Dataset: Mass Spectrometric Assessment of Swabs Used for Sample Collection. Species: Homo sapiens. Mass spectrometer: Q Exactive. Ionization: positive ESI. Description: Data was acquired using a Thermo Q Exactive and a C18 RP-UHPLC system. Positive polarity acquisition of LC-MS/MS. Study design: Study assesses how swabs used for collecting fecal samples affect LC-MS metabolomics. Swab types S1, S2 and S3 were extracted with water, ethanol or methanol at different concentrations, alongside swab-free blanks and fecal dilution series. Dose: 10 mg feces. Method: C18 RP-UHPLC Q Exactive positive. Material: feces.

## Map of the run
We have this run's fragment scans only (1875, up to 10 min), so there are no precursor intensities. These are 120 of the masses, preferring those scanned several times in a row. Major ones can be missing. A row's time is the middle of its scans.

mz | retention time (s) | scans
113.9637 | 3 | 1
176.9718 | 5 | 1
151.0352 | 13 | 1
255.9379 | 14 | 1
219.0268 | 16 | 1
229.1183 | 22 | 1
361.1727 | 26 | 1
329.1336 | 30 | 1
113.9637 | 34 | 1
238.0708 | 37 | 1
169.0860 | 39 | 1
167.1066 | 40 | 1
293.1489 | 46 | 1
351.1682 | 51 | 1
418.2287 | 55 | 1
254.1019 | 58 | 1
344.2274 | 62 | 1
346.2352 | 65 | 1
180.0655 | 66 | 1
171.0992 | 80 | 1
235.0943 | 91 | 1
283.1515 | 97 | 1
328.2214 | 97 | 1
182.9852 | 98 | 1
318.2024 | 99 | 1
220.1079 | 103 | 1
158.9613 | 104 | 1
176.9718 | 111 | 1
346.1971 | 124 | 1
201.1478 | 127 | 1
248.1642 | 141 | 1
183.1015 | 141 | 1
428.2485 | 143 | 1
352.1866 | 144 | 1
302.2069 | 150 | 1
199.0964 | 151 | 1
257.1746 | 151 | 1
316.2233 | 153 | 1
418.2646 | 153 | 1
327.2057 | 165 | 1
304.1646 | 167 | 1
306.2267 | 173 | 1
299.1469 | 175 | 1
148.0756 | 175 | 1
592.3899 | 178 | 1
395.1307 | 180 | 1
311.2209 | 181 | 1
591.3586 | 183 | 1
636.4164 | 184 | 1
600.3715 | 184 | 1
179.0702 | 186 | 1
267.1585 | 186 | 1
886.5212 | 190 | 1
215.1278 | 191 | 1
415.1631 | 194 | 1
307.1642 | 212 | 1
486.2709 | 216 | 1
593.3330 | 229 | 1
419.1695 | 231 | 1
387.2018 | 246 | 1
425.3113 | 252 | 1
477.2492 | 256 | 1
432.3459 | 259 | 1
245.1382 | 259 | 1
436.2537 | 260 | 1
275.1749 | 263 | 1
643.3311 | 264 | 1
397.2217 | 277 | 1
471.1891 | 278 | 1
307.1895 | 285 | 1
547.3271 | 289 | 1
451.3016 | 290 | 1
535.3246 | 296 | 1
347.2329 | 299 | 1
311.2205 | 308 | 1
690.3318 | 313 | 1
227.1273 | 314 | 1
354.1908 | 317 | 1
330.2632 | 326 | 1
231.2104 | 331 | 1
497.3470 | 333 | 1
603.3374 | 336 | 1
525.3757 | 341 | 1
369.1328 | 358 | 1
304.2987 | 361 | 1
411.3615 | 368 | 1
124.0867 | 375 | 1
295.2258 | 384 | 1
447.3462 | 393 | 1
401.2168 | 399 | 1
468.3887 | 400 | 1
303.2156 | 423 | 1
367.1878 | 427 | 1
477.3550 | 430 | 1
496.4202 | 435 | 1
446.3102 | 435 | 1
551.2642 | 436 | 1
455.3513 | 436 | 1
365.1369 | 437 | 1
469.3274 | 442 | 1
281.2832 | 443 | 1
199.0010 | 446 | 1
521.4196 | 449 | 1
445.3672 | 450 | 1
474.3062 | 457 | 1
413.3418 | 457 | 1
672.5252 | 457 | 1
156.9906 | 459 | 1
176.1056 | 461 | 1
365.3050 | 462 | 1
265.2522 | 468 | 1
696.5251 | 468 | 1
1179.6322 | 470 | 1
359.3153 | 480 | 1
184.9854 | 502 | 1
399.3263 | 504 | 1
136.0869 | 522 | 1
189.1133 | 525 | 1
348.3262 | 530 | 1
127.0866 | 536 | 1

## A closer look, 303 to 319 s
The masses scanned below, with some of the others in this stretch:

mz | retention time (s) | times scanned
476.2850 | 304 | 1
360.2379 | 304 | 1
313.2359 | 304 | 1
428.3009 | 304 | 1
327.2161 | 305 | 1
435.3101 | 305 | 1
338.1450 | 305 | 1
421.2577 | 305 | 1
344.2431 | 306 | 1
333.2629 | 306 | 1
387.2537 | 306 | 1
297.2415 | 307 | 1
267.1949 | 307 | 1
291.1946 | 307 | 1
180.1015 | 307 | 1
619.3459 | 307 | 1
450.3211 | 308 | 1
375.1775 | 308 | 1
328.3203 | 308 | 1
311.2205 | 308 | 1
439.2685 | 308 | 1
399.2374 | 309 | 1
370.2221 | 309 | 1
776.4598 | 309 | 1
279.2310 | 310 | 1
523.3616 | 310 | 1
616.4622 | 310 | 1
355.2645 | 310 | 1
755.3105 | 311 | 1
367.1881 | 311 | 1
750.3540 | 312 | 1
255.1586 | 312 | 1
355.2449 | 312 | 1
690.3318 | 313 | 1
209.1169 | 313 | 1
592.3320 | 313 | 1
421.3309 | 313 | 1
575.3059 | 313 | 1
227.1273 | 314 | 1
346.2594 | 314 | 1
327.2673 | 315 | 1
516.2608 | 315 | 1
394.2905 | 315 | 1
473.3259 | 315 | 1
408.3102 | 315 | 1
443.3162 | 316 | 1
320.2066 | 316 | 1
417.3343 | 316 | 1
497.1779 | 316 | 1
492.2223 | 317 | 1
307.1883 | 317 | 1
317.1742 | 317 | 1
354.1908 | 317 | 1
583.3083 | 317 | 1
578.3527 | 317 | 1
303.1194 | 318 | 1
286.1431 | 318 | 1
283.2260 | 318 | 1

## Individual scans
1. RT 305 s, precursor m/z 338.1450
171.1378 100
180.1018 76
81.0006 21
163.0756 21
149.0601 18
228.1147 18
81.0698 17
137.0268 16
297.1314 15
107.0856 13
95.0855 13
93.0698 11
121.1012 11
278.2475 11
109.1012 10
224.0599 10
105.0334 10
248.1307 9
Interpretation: Small ions: 121.1012 C9H13+, 109.1012 C8H13+, 107.0856 C8H11+, 95.0855 C7H11+, 93.0698 C7H9+, 81.0698 C6H9+.

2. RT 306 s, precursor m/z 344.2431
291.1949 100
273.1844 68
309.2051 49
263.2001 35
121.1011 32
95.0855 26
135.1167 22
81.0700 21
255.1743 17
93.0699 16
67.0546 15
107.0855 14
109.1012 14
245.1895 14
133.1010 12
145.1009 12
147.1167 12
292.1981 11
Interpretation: C18H34NO5+; most likely C18H30O5 as [M+NH4]+. No structure assigned. (p = 0.98).
Peaks:
  309.2051 = C18H29O4+ (loss of H2O + NH3)
  291.1949 = C18H27O3+ (loss of 2 H2O + NH3)
  273.1844 = C18H25O2+
  263.2001 = C17H27O2+
  255.1743 = C18H23O+
  245.1895 = C17H25O+
  147.1167 = C11H15+
  145.1009 = C11H13+
  135.1167 = C10H15+
  133.1010 = C10H13+
  121.1011 = C9H13+
  109.1012 = C8H13+
  107.0855 = C8H11+
  95.0855 = C7H11+
  93.0699 = C7H9+
  81.0700 = C6H9+
  67.0546 = C5H7+

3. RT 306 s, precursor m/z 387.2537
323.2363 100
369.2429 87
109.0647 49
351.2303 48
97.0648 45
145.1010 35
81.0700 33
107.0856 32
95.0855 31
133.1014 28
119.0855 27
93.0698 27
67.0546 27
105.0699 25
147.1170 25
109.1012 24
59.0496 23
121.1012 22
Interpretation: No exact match. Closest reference: FA 18:2;O3 ([M+H-H2O]+ 311.2217), shifted by +76.0313 (+C6H4). 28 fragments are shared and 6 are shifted. Ion formula C24H35O4+. The link is tentative.
Peaks:
  369.2429 = C24H33O3+ (loss of H2O)
  351.2303 = C24H31O2+ (loss of 2 H2O)
  147.1170 = C11H15+
  145.1010 = C11H13+
  133.1014 = C10H13+
  121.1012 = C9H13+
  119.0855 = C9H11+
  109.1012 = C8H13+
  109.0647 = C7H9O+
  107.0856 = C8H11+
  105.0699 = C8H9+
  97.0648 = C6H9O+
  95.0855 = C7H11+
  93.0698 = C7H9+
  81.0700 = C6H9+
  67.0546 = C5H7+

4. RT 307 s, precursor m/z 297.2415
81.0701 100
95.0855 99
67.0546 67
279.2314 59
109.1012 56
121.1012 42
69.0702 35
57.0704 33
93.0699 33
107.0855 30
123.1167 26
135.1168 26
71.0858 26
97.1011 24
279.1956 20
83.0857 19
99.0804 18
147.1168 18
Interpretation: The ion is C18H33O3+. (p = 1.00).
Peaks:
  279.2314 = C18H31O2+ (loss of H2O)
  147.1168 = C11H15+
  135.1168 = C10H15+ (loss of C8H18O3)
  123.1167 = C9H15+ (loss of C9H18O3)
  121.1012 = C9H13+ (loss of C9H20O3)
  109.1012 = C8H13+ (loss of C10H20O3)
  107.0855 = C8H11+ (loss of C10H22O3)
  99.0804 = C6H11O+ (loss of C12H22O2)
  97.1011 = C7H13+
  95.0855 = C7H11+
  93.0699 = C7H9+
  83.0857 = C6H11+
  81.0701 = C6H9+
  71.0858 = C5H11+
  69.0702 = C5H9+
  67.0546 = C5H7+
  57.0704 = C4H9+

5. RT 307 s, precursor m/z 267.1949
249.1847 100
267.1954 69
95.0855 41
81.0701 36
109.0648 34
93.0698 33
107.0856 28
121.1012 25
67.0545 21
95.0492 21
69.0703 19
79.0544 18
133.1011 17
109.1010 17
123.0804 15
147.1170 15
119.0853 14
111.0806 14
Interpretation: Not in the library, but it fragments like FA 18:3;O offset by -28.0313 = -C2H4. 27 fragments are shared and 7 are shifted. Formula C16H26O3, [M+H]+. Likely change: C2H4 fewer (chain two carbons shorter). The link is tentative.
Peaks:
  267.1954 = C16H27O3+ precursor
  249.1847 = C16H25O2+ (loss of H2O)
  147.1170 = C11H15+ (loss of C5H12O3)
  133.1011 = C10H13+ (loss of C6H14O3)
  123.0804 = C8H11O+ (loss of C8H16O2)
  121.1012 = C9H13+ (loss of C7H14O3)
  119.0853 = C9H11+ (loss of C7H16O3)
  109.1010 = C8H13+ (loss of C8H14O3)
  109.0648 = C7H9O+ (loss of C9H18O2)
  107.0856 = C8H11+ (loss of C8H16O3)
  95.0855 = C7H11+ (loss of C9H16O3)
  95.0492 = C6H7O+ (loss of C10H20O2)
  93.0698 = C7H9+ (loss of C9H18O3)
  81.0701 = C6H9+ (loss of C10H18O3)
  79.0544 = C6H7+ (loss of C10H20O3)
  69.0703 = C5H9+ (loss of C11H18O3)
  67.0545 = C5H7+

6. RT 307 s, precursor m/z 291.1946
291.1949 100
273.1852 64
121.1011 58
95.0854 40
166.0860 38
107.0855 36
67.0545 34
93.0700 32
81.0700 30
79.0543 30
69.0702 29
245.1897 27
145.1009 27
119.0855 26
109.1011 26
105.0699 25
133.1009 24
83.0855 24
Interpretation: Appears at about the same time as scan 2, and together they fit one molecule, C18H30O5, as [M+NH4]+ there and [M+H-2H2O]+ here. So this ion is probably C18H27O3+.
Peaks:
  291.1949 = C18H27O3+ precursor
  273.1852 = C18H25O2+ (loss of H2O)
  245.1897 = C17H25O+ (loss of CH2O2)
  145.1009 = C11H13+ (loss of C7H14O3)
  133.1009 = C10H13+ (loss of C8H14O3)
  121.1011 = C9H13+ (loss of C9H14O3)
  119.0855 = C9H11+ (loss of C9H16O3)
  109.1011 = C8H13+ (loss of C10H14O3)
  107.0855 = C8H11+ (loss of C10H16O3)
  105.0699 = C8H9+ (loss of C10H18O3)
  95.0854 = C7H11+ (loss of C11H16O3)
  93.0700 = C7H9+ (loss of C11H18O3)
  83.0855 = C6H11+
  81.0700 = C6H9+
  79.0543 = C6H7+
  69.0702 = C5H9+
  67.0545 = C5H7+

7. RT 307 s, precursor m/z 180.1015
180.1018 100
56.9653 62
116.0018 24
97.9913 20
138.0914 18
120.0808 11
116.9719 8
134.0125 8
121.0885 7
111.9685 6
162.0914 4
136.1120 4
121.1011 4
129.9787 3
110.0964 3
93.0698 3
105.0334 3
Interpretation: The ion is C10H14NO2+. A better scan would help confirm this.

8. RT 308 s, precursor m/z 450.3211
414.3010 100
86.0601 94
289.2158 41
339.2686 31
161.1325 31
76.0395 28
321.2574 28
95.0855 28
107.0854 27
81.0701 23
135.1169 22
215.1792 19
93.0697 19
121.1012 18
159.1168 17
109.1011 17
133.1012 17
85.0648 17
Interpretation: [M+H]+ of C26H43NO5: glycodeoxycholic acid, CC(CCC(=O)NCC(=O)O)C1CCC2C3CCC4CC(O)CCC4(C)C3CC(O)C12C, or an isomer much like it. (p = 0.93). Class: Steroids and steroid derivatives.
Possible structures for C26H43NO5 [M+H]+ (probability):
  glycodeoxycholic acid, CC(CCC(=O)NCC(=O)O)C1CCC2C3CCC4CC(O)CCC4(C)C3CC(O)C12C, p=0.46
  Glycoursodeoxycholic acid, CC(CCC(=O)NCC(=O)O)C1CCC2C3C(O)CC4CC(O)CCC4(C)C3CCC12C, p=0.11
  Glycohyodeoxycholic acid, CC(CCC(=O)NCC(=O)O)C1CCC2C3CC(O)C4CC(O)CCC4(C)C3CCC12C, p=0.05
  other, p=0.38
Peaks:
  414.3010 = C26H40NO3+ (loss of 2 H2O)
  339.2686 = C24H35O+
  321.2574 = C24H33+
  289.2158 = C19H29O2+ (loss of C7H15NO3)
  215.1792 = C16H23+
  161.1325 = C12H17+
  159.1168 = C12H15+
  135.1169 = C10H15+
  133.1012 = C10H13+
  121.1012 = C9H13+
  109.1011 = C8H13+
  107.0854 = C8H11+
  95.0855 = C7H11+
  93.0697 = C7H9+
  86.0601 = C4H8NO+
  85.0648 = C5H9O+
  81.0701 = C6H9+
  76.0395 = C2H6NO2+

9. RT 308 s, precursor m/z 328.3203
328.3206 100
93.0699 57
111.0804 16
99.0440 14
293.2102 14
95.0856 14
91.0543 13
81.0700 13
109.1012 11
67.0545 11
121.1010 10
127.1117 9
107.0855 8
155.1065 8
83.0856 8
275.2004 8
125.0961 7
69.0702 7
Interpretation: Precursor ion composition C20H42NO2+; no structure assigned.
Peaks:
  328.3206 = C20H42NO2+ precursor
  155.1065 = C9H15O2+
  127.1117 = C8H15O+
  125.0961 = C8H13O+
  121.1010 = C9H13+
  111.0804 = C7H11O+
  109.1012 = C8H13+
  107.0855 = C8H11+
  99.0440 = C5H7O2+
  95.0856 = C7H11+
  93.0699 = C7H9+
  91.0543 = C7H7+
  83.0856 = C6H11+
  81.0700 = C6H9+
  69.0702 = C5H9+
  67.0545 = C5H7+

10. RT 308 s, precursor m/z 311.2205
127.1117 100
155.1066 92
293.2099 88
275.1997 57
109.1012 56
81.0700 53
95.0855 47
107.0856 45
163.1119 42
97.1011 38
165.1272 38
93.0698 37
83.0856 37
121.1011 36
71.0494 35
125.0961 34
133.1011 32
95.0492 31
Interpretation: The ion is C18H31O4+. (p = 1.00).
Peaks:
  293.2099 = C18H29O3+ (loss of H2O)
  275.1997 = C18H27O2+ (loss of 2 H2O)
  165.1272 = C11H17O+ (loss of C7H14O3)
  163.1119 = C11H15O+ (loss of C7H16O3)
  155.1066 = C9H15O2+ (loss of C9H16O2)
  133.1011 = C10H13+ (loss of C8H18O4)
  127.1117 = C8H15O+ (loss of C10H16O3)
  125.0961 = C8H13O+ (loss of C10H18O3)
  121.1011 = C9H13+ (loss of C9H18O4)
  109.1012 = C8H13+
  107.0856 = C8H11+
  97.1011 = C7H13+
  95.0855 = C7H11+
  95.0492 = C6H7O+
  93.0698 = C7H9+
  83.0856 = C6H11+
  81.0700 = C6H9+
  71.0494 = C4H7O+

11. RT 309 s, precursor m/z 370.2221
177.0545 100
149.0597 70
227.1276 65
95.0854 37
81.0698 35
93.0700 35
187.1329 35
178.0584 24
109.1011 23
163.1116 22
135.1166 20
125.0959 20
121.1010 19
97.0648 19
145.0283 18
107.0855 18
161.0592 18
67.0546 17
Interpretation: Best ion formula, uncertain: C19H32NO6+. (p = 0.61).
Peaks:
  227.1276 = C12H19O4+ (loss of C7H13NO2)
  187.1329 = C10H19O3+ (loss of C9H13NO3)
  177.0545 = C10H9O3+
  163.1116 = C11H15O+
  161.0592 = C10H9O2+
  149.0597 = C9H9O2+
  145.0283 = C9H5O2+
  135.1166 = C10H15+
  125.0959 = C8H13O+
  121.1010 = C9H13+
  109.1011 = C8H13+
  107.0855 = C8H11+
  97.0648 = C6H9O+
  95.0854 = C7H11+
  93.0700 = C7H9+
  81.0698 = C6H9+
  67.0546 = C5H7+

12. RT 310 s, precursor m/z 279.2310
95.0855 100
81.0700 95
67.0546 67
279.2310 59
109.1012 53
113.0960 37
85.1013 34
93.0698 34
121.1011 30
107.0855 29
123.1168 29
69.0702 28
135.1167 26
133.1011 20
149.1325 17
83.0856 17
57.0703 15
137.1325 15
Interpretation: The ion is C18H31O2+. (p = 1.00). Class: Fatty Acyls.
Peaks:
  279.2310 = C18H31O2+ precursor
  149.1325 = C11H17+ (loss of C7H14O2)
  137.1325 = C10H17+ (loss of C8H14O2)
  135.1167 = C10H15+ (loss of C8H16O2)
  133.1011 = C10H13+ (loss of C8H18O2)
  123.1168 = C9H15+ (loss of C9H16O2)
  121.1011 = C9H13+ (loss of C9H18O2)
  113.0960 = C7H13O+ (loss of C11H18O)
  109.1012 = C8H13+ (loss of C10H18O2)
  107.0855 = C8H11+ (loss of C10H20O2)
  95.0855 = C7H11+ (loss of C11H20O2)
  93.0698 = C7H9+ (loss of C11H22O2)
  85.1013 = C6H13+ (loss of C12H18O2)
  83.0856 = C6H11+ (loss of C12H20O2)
  81.0700 = C6H9+ (loss of C12H22O2)
  69.0702 = C5H9+
  67.0546 = C5H7+
  57.0703 = C4H9+

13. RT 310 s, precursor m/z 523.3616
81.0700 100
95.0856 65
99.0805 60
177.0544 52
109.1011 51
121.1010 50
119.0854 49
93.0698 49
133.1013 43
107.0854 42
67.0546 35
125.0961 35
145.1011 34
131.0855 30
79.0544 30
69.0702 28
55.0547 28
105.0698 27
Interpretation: Small ions: 145.1011 C11H13+, 133.1013 C10H13+, 131.0855 C10H11+, 121.1010 C9H13+, 119.0854 C9H11+, 109.1011 C8H13+, 107.0854 C8H11+, 105.0698 C8H9+, 95.0856 C7H11+, 93.0698 C7H9+, 81.0700 C6H9+, 79.0544 C6H7+, 69.0702 C5H9+, 67.0546 C5H7+, 55.0547 C4H7+.

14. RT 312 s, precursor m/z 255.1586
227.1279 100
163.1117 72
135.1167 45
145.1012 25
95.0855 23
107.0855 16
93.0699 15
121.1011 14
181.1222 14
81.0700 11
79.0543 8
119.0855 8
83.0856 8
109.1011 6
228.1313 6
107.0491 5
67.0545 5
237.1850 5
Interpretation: C14H23O4+; most likely C14H22O4 as [M+H]+. No structure assigned. (p = 1.00).
Peaks:
  227.1279 = C12H19O4+ (loss of C2H4)
  181.1222 = C11H17O2+ (loss of C3H6O2)
  163.1117 = C11H15O+ (loss of C3H8O3)
  145.1012 = C11H13+
  135.1167 = C10H15+ (loss of C4H8O4)
  121.1011 = C9H13+ (loss of C5H10O4)
  119.0855 = C9H11+ (loss of C5H12O4)
  109.1011 = C8H13+ (loss of C6H10O4)
  107.0855 = C8H11+ (loss of C6H12O4)
  107.0491 = C7H7O+ (loss of C7H16O3)
  95.0855 = C7H11+ (loss of C7H12O4)
  93.0699 = C7H9+ (loss of C7H14O4)
  83.0856 = C6H11+ (loss of C8H12O4)
  81.0700 = C6H9+ (loss of C8H14O4)
  79.0543 = C6H7+ (loss of C8H16O4)
  67.0545 = C5H7+ (loss of C9H16O4)

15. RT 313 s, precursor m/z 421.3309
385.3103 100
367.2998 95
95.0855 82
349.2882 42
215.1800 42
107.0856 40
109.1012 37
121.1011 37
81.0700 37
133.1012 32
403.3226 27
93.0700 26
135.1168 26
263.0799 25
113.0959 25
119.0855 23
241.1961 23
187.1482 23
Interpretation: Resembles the [M+H-H2O]+ spectrum of 2alpha,3beta,12alpha,21,24(R),25-Hexahydroxylanost-8-ene (CC(C)(O)C(O)CCC(CO)C1CCC2(C)C3=C(CC(O)C12C)C1(C)CC(O)C(O)C(C)(C)C1CC3, m/z 491.3731); the precursor differs by -C4H6O. (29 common, 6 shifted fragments) Ion formula C26H45O4+. Treat the relationship as a lead only.
Peaks:
  403.3226 = C26H43O3+ (loss of H2O)
  385.3103 = C26H41O2+ (loss of 2 H2O)
  367.2998 = C26H39O+ (loss of 3 H2O)
  349.2882 = C26H37+
  215.1800 = C16H23+
  187.1482 = C14H19+
  135.1168 = C10H15+
  133.1012 = C10H13+
  121.1011 = C9H13+
  119.0855 = C9H11+
  113.0959 = C7H13O+
  109.1012 = C8H13+
  107.0856 = C8H11+
  95.0855 = C7H11+
  93.0700 = C7H9+
  81.0700 = C6H9+

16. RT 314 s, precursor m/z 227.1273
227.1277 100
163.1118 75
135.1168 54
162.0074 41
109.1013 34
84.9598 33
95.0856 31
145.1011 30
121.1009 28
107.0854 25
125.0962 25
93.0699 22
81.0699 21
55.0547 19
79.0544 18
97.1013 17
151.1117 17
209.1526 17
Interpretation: The ion is C12H19O4+. (p = 1.00).
Peaks:
  227.1277 = C12H19O4+ precursor
  163.1118 = C11H15O+ (loss of CH2O2 + H2O)
  151.1117 = C10H15O+ (loss of C2H4O3)
  145.1011 = C11H13+
  135.1168 = C10H15+ (loss of C2H4O4)
  125.0962 = C8H13O+ (loss of C4H6O3)
  121.1009 = C9H13+ (loss of C3H6O4)
  109.1013 = C8H13+ (loss of C4H6O4)
  107.0854 = C8H11+ (loss of C4H8O4)
  97.1013 = C7H13+ (loss of C5H6O4)
  95.0856 = C7H11+ (loss of C5H8O4)
  93.0699 = C7H9+ (loss of C5H10O4)
  81.0699 = C6H9+ (loss of C6H10O4)
  79.0544 = C6H7+ (loss of C6H12O4)
  55.0547 = C4H7+ (loss of C8H12O4)

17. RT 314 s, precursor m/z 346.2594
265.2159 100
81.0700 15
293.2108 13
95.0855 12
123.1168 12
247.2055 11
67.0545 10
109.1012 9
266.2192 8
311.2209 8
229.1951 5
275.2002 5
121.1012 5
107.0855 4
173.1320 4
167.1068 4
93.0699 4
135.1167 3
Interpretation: C18H36NO5+; most likely C18H32O5 as [M+NH4]+. No structure assigned. (p = 0.96).
Peaks:
  311.2209 = C18H31O4+ (loss of H2O + NH3)
  293.2108 = C18H29O3+ (loss of 2 H2O + NH3)
  275.2002 = C18H27O2+
  265.2159 = C17H29O2+
  247.2055 = C17H27O+
  229.1951 = C17H25+
  173.1320 = C13H17+
  167.1068 = C10H15O2+
  123.1168 = C9H15+
  121.1012 = C9H13+
  109.1012 = C8H13+
  107.0855 = C8H11+
  95.0855 = C7H11+
  81.0700 = C6H9+
  67.0545 = C5H7+

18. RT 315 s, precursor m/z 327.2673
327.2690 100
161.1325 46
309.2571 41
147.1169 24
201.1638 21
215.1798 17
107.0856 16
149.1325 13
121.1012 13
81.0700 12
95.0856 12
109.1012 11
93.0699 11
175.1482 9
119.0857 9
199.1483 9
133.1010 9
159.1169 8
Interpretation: The ion is C23H35O+. (p = 1.00). Class: Steroids and steroid derivatives.
Peaks:
  327.2690 = C23H35O+ precursor
  309.2571 = C23H33+ (loss of H2O)
  215.1798 = C16H23+ (loss of C7H12O)
  201.1638 = C15H21+ (loss of C8H14O)
  199.1483 = C15H19+ (loss of C8H16O)
  175.1482 = C13H19+ (loss of C10H16O)
  161.1325 = C12H17+ (loss of C11H18O)
  159.1169 = C12H15+ (loss of C11H20O)
  149.1325 = C11H17+ (loss of C12H18O)
  147.1169 = C11H15+ (loss of C12H20O)
  133.1010 = C10H13+ (loss of C13H22O)
  121.1012 = C9H13+
  119.0857 = C9H11+
  109.1012 = C8H13+
  107.0856 = C8H11+
  95.0856 = C7H11+
  93.0699 = C7H9+
  81.0700 = C6H9+

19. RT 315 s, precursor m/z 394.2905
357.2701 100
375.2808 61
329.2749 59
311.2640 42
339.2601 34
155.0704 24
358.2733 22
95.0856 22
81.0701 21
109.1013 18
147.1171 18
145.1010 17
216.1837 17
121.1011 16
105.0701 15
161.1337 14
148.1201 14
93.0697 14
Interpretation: Small ions: 155.0704 C8H11O3+, 147.1171 C11H15+, 145.1010 C11H13+, 121.1011 C9H13+, 109.1013 C8H13+, 105.0701 C8H9+, 95.0856 C7H11+, 93.0697 C7H9+, 81.0701 C6H9+.

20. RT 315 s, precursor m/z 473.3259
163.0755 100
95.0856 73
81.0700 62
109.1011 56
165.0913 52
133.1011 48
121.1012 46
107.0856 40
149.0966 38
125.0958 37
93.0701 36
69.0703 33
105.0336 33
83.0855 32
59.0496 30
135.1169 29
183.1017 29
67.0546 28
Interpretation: Best ion formula, uncertain: C29H45O5+. (p = 0.63).
Peaks:
  183.1017 = C10H15O3+
  165.0913 = C10H13O2+
  163.0755 = C10H11O2+
  149.0966 = C10H13O+
  135.1169 = C10H15+
  133.1011 = C10H13+
  125.0958 = C8H13O+
  121.1012 = C9H13+
  109.1011 = C8H13+
  107.0856 = C8H11+
  105.0336 = C7H5O+
  95.0856 = C7H11+
  93.0701 = C7H9+
  83.0855 = C6H11+
  81.0700 = C6H9+
  69.0703 = C5H9+
  67.0546 = C5H7+
  59.0496 = C3H7O+

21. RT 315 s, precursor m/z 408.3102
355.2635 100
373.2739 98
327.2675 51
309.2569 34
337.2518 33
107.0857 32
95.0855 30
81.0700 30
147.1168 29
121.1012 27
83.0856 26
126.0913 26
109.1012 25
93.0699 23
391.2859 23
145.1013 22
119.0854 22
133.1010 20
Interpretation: The ion is C24H42NO4+. (p = 1.00). Class: Steroids and steroid derivatives.
Peaks:
  391.2859 = C24H39O4+ (loss of NH3)
  373.2739 = C24H37O3+ (loss of H2O + NH3)
  355.2635 = C24H35O2+ (loss of 2 H2O + NH3)
  337.2518 = C24H33O+
  327.2675 = C23H35O+
  309.2569 = C23H33+
  147.1168 = C11H15+
  145.1013 = C11H13+
  133.1010 = C10H13+
  121.1012 = C9H13+
  119.0854 = C9H11+
  109.1012 = C8H13+
  107.0857 = C8H11+
  95.0855 = C7H11+
  93.0699 = C7H9+
  83.0856 = C6H11+
  81.0700 = C6H9+

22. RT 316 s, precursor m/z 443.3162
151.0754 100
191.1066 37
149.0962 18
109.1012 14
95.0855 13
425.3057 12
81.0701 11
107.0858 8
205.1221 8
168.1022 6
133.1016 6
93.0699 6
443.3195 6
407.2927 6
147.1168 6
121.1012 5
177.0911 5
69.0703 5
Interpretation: The ion is C28H43O4+. (p = 0.99). Class: Prenol lipids.
Peaks:
  443.3195 = C28H43O4+ precursor
  425.3057 = C28H41O3+ (loss of H2O)
  407.2927 = C28H39O2+ (loss of 2 H2O)
  205.1221 = C13H17O2+
  191.1066 = C12H15O2+
  177.0911 = C11H13O2+
  151.0754 = C9H11O2+
  149.0962 = C10H13O+
  147.1168 = C11H15+
  133.1016 = C10H13+
  121.1012 = C9H13+
  109.1012 = C8H13+
  107.0858 = C8H11+
  95.0855 = C7H11+
  93.0699 = C7H9+
  81.0701 = C6H9+
  69.0703 = C5H9+

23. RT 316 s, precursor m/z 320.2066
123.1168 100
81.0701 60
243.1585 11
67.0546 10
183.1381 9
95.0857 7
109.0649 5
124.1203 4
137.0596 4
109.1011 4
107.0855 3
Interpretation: C15H30NO6+; most likely C15H26O6 as [M+NH4]+. No structure assigned. (p = 0.97).
Possible structures for C15H26O6 [M+NH4]+ (probability):
  2,2-bis(acetyloxymethyl)heptyl acetate, CCCCCC(COC(C)=O)(COC(C)=O)COC(C)=O, p=0.32
  (6,7-diacetyloxy-5-ethylheptyl) acetate, CCC(CCCCOC(C)=O)C(COC(C)=O)OC(C)=O, p=0.04
  CCCCCCC(OC(C)=O)C(COC(C)=O)OC(C)=O (in silico), p=0.04
  other, p=0.60
Peaks:
  243.1585 = C13H23O4+ (loss of C2H7NO2)
  183.1381 = C11H19O2+ (loss of C4H11NO4)
  137.0596 = C8H9O2+
  123.1168 = C9H15+ (loss of C6H15NO6)
  109.0649 = C7H9O+
  95.0857 = C7H11+
  81.0701 = C6H9+
  67.0546 = C5H7+

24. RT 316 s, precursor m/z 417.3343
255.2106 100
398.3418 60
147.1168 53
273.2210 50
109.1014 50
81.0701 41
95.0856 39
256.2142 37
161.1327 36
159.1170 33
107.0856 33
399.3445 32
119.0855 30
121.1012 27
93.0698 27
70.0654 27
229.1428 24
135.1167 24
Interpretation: Small ions: 161.1327 C12H17+, 159.1170 C12H15+, 147.1168 C11H15+, 135.1167 C10H15+, 121.1012 C9H13+, 119.0855 C9H11+, 109.1014 C8H13+, 107.0856 C8H11+, 95.0856 C7H11+, 93.0698 C7H9+, 81.0701 C6H9+, 70.0654 C4H8N+. Commonly read as 70.0654 (proline immonium), though other structures fit.

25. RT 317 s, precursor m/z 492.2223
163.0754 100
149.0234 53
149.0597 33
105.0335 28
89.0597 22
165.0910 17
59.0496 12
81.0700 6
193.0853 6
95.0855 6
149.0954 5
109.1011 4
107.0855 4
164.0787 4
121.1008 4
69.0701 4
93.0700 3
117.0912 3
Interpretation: C25H34NO9+; most likely C25H30O9 as [M+NH4]+. No structure assigned. (p = 0.93). Class: Benzene and substituted derivatives.
Peaks:
  193.0853 = C11H13O3+
  165.0910 = C10H13O2+
  163.0754 = C10H11O2+
  149.0954 = C10H13O+
  149.0597 = C9H9O2+
  149.0234 = C8H5O3+
  109.1011 = C8H13+
  107.0855 = C8H11+
  105.0335 = C7H5O+
  95.0855 = C7H11+
  89.0597 = C4H9O2+
  81.0700 = C6H9+
  59.0496 = C3H7O+

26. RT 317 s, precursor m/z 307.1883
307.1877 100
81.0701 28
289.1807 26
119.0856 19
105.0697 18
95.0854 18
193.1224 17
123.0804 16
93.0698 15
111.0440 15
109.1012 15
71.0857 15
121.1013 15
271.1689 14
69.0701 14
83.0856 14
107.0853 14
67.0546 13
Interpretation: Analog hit: FA 18:3;O2 | [M+H-H2O]+ | delta +13.9793 | +O -H2. 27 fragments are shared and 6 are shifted. Ion formula C18H27O4+. The link is tentative.
Peaks:
  307.1877 = C18H27O4+ precursor
  289.1807 = C18H25O3+ (loss of H2O)
  123.0804 = C8H11O+ (loss of C10H16O3)
  121.1013 = C9H13+ (loss of C9H14O4)
  119.0856 = C9H11+ (loss of C9H16O4)
  111.0440 = C6H7O2+ (loss of C12H20O2)
  109.1012 = C8H13+ (loss of C10H14O4)
  107.0853 = C8H11+
  105.0697 = C8H9+
  95.0854 = C7H11+
  93.0698 = C7H9+
  83.0856 = C6H11+
  81.0701 = C6H9+
  69.0701 = C5H9+
  67.0546 = C5H7+

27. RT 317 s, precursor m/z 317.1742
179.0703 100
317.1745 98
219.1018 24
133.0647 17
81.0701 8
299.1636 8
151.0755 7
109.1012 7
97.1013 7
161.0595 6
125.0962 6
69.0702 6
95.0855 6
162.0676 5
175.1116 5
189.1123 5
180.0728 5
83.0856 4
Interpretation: C19H25O4+; most likely C19H24O4 as [M+H]+. No structure assigned. (p = 0.84).
Peaks:
  317.1745 = C19H25O4+ precursor
  299.1636 = C19H23O3+ (loss of H2O)
  219.1018 = C13H15O3+ (loss of C6H10O)
  189.1123 = C9H17O4+ (loss of C10H8)
  179.0703 = C10H11O3+ (loss of C9H14O)
  175.1116 = C12H15O+ (loss of C7H10O3)
  161.0595 = C10H9O2+ (loss of C9H16O2)
  151.0755 = C9H11O2+ (loss of C10H14O2)
  133.0647 = C9H9O+ (loss of C10H16O3)
  125.0962 = C8H13O+ (loss of C11H12O3)
  109.1012 = C8H13+
  97.1013 = C7H13+
  95.0855 = C7H11+
  83.0856 = C6H11+
  81.0701 = C6H9+
  69.0702 = C5H9+

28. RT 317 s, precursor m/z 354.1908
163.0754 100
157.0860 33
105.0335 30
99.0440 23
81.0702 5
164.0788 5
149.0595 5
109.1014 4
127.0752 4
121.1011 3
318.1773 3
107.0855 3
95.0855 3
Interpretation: C18H28NO6+; most likely C18H24O6 as [M+NH4]+. No structure assigned. (p = 0.97). Class: Benzene and substituted derivatives.
Peaks:
  163.0754 = C10H11O2+ (loss of C8H17NO4)
  157.0860 = C8H13O3+ (loss of C10H15NO3)
  149.0595 = C9H9O2+
  109.1014 = C8H13+
  105.0335 = C7H5O+
  99.0440 = C5H7O2+
  81.0702 = C6H9+

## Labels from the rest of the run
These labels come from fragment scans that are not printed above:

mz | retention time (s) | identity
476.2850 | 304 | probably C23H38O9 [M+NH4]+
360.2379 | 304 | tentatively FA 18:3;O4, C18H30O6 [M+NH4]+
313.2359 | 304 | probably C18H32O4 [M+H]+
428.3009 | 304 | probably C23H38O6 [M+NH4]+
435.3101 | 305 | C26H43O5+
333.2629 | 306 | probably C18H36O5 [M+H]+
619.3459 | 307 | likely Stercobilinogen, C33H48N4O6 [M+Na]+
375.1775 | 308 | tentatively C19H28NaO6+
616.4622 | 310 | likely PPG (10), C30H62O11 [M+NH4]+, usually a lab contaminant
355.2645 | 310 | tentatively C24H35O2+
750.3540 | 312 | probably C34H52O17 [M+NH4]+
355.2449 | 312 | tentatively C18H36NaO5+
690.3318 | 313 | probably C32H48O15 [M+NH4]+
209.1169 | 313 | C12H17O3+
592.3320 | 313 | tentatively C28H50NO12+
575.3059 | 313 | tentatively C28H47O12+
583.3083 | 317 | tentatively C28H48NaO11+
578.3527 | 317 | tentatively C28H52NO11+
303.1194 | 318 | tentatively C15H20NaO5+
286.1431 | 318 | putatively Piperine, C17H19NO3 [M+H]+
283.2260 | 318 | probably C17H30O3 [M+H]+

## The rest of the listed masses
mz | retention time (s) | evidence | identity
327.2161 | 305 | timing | probably [M+H]+ of the molecule that gives 344.2431 (C18H30O5)
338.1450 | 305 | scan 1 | unassigned
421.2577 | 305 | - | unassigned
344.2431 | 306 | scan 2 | probably C18H30O5 [M+NH4]+
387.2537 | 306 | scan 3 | C24H35O4+
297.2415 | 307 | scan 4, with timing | probably [M+H-2H2O]+ of the molecule that gives 333.2629 (C18H36O5)
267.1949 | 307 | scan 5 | probably C16H26O3 [M+H]+
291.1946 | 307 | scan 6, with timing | probably [M+H-2H2O]+ of the molecule that gives 344.2431 (C18H30O5)
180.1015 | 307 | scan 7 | probably C10H14NO2+
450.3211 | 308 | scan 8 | glycodeoxycholic acid or an isomer, C26H43NO5 [M+H]+
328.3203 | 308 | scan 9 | C20H42NO2+
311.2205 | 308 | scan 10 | C18H31O4+
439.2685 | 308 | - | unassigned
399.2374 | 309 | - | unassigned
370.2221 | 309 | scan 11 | tentatively C19H32NO6+
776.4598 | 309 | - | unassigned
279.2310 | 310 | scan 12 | C18H31O2+
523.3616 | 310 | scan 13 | unassigned
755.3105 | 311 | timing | probably [M+Na]+ of the molecule that gives 750.3540 (C34H52O17)
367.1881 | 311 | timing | probably [M+K]+ of the molecule that gives 346.2594 (C18H32O5)
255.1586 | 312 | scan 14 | probably C14H22O4 [M+H]+
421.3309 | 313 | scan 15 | C26H45O4+
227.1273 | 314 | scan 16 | C12H19O4+
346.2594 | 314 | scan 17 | probably C18H32O5 [M+NH4]+
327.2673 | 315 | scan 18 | C23H35O+
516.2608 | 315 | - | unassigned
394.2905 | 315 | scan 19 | unassigned
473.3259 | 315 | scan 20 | tentatively C29H45O5+
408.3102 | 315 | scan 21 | C24H42NO4+
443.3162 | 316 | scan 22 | C28H43O4+
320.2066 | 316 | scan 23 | probably C15H26O6 [M+NH4]+
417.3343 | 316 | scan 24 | unassigned
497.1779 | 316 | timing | probably [M+Na]+ of the molecule that gives 492.2223 (C25H30O9)
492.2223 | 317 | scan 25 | probably C25H30O9 [M+NH4]+
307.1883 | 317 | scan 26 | C18H27O4+
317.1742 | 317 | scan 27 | probably C19H24O4 [M+H]+
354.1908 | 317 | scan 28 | probably C18H24O6 [M+NH4]+

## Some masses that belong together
- At 306 s, 3 masses probably come from one molecule, C18H30O5: 344.2431 [M+NH4]+, 327.2161 [M+H]+ and 291.1946 [M+H-2H2O]+.
- At 306 s, 2 masses probably come from one molecule, C18H36O5: 333.2629 [M+H]+ and 297.2415 [M+H-2H2O]+.
- At 312 s, 2 masses probably come from one molecule, C34H52O17: 750.3540 [M+NH4]+ and 755.3105 [M+Na]+.
- At 314 s, 2 masses probably come from one molecule, C18H32O5: 346.2594 [M+NH4]+ and 367.1881 [M+K]+.
- At 317 s, 2 masses probably come from one molecule, C25H30O9: 492.2223 [M+NH4]+ and 497.1779 [M+Na]+.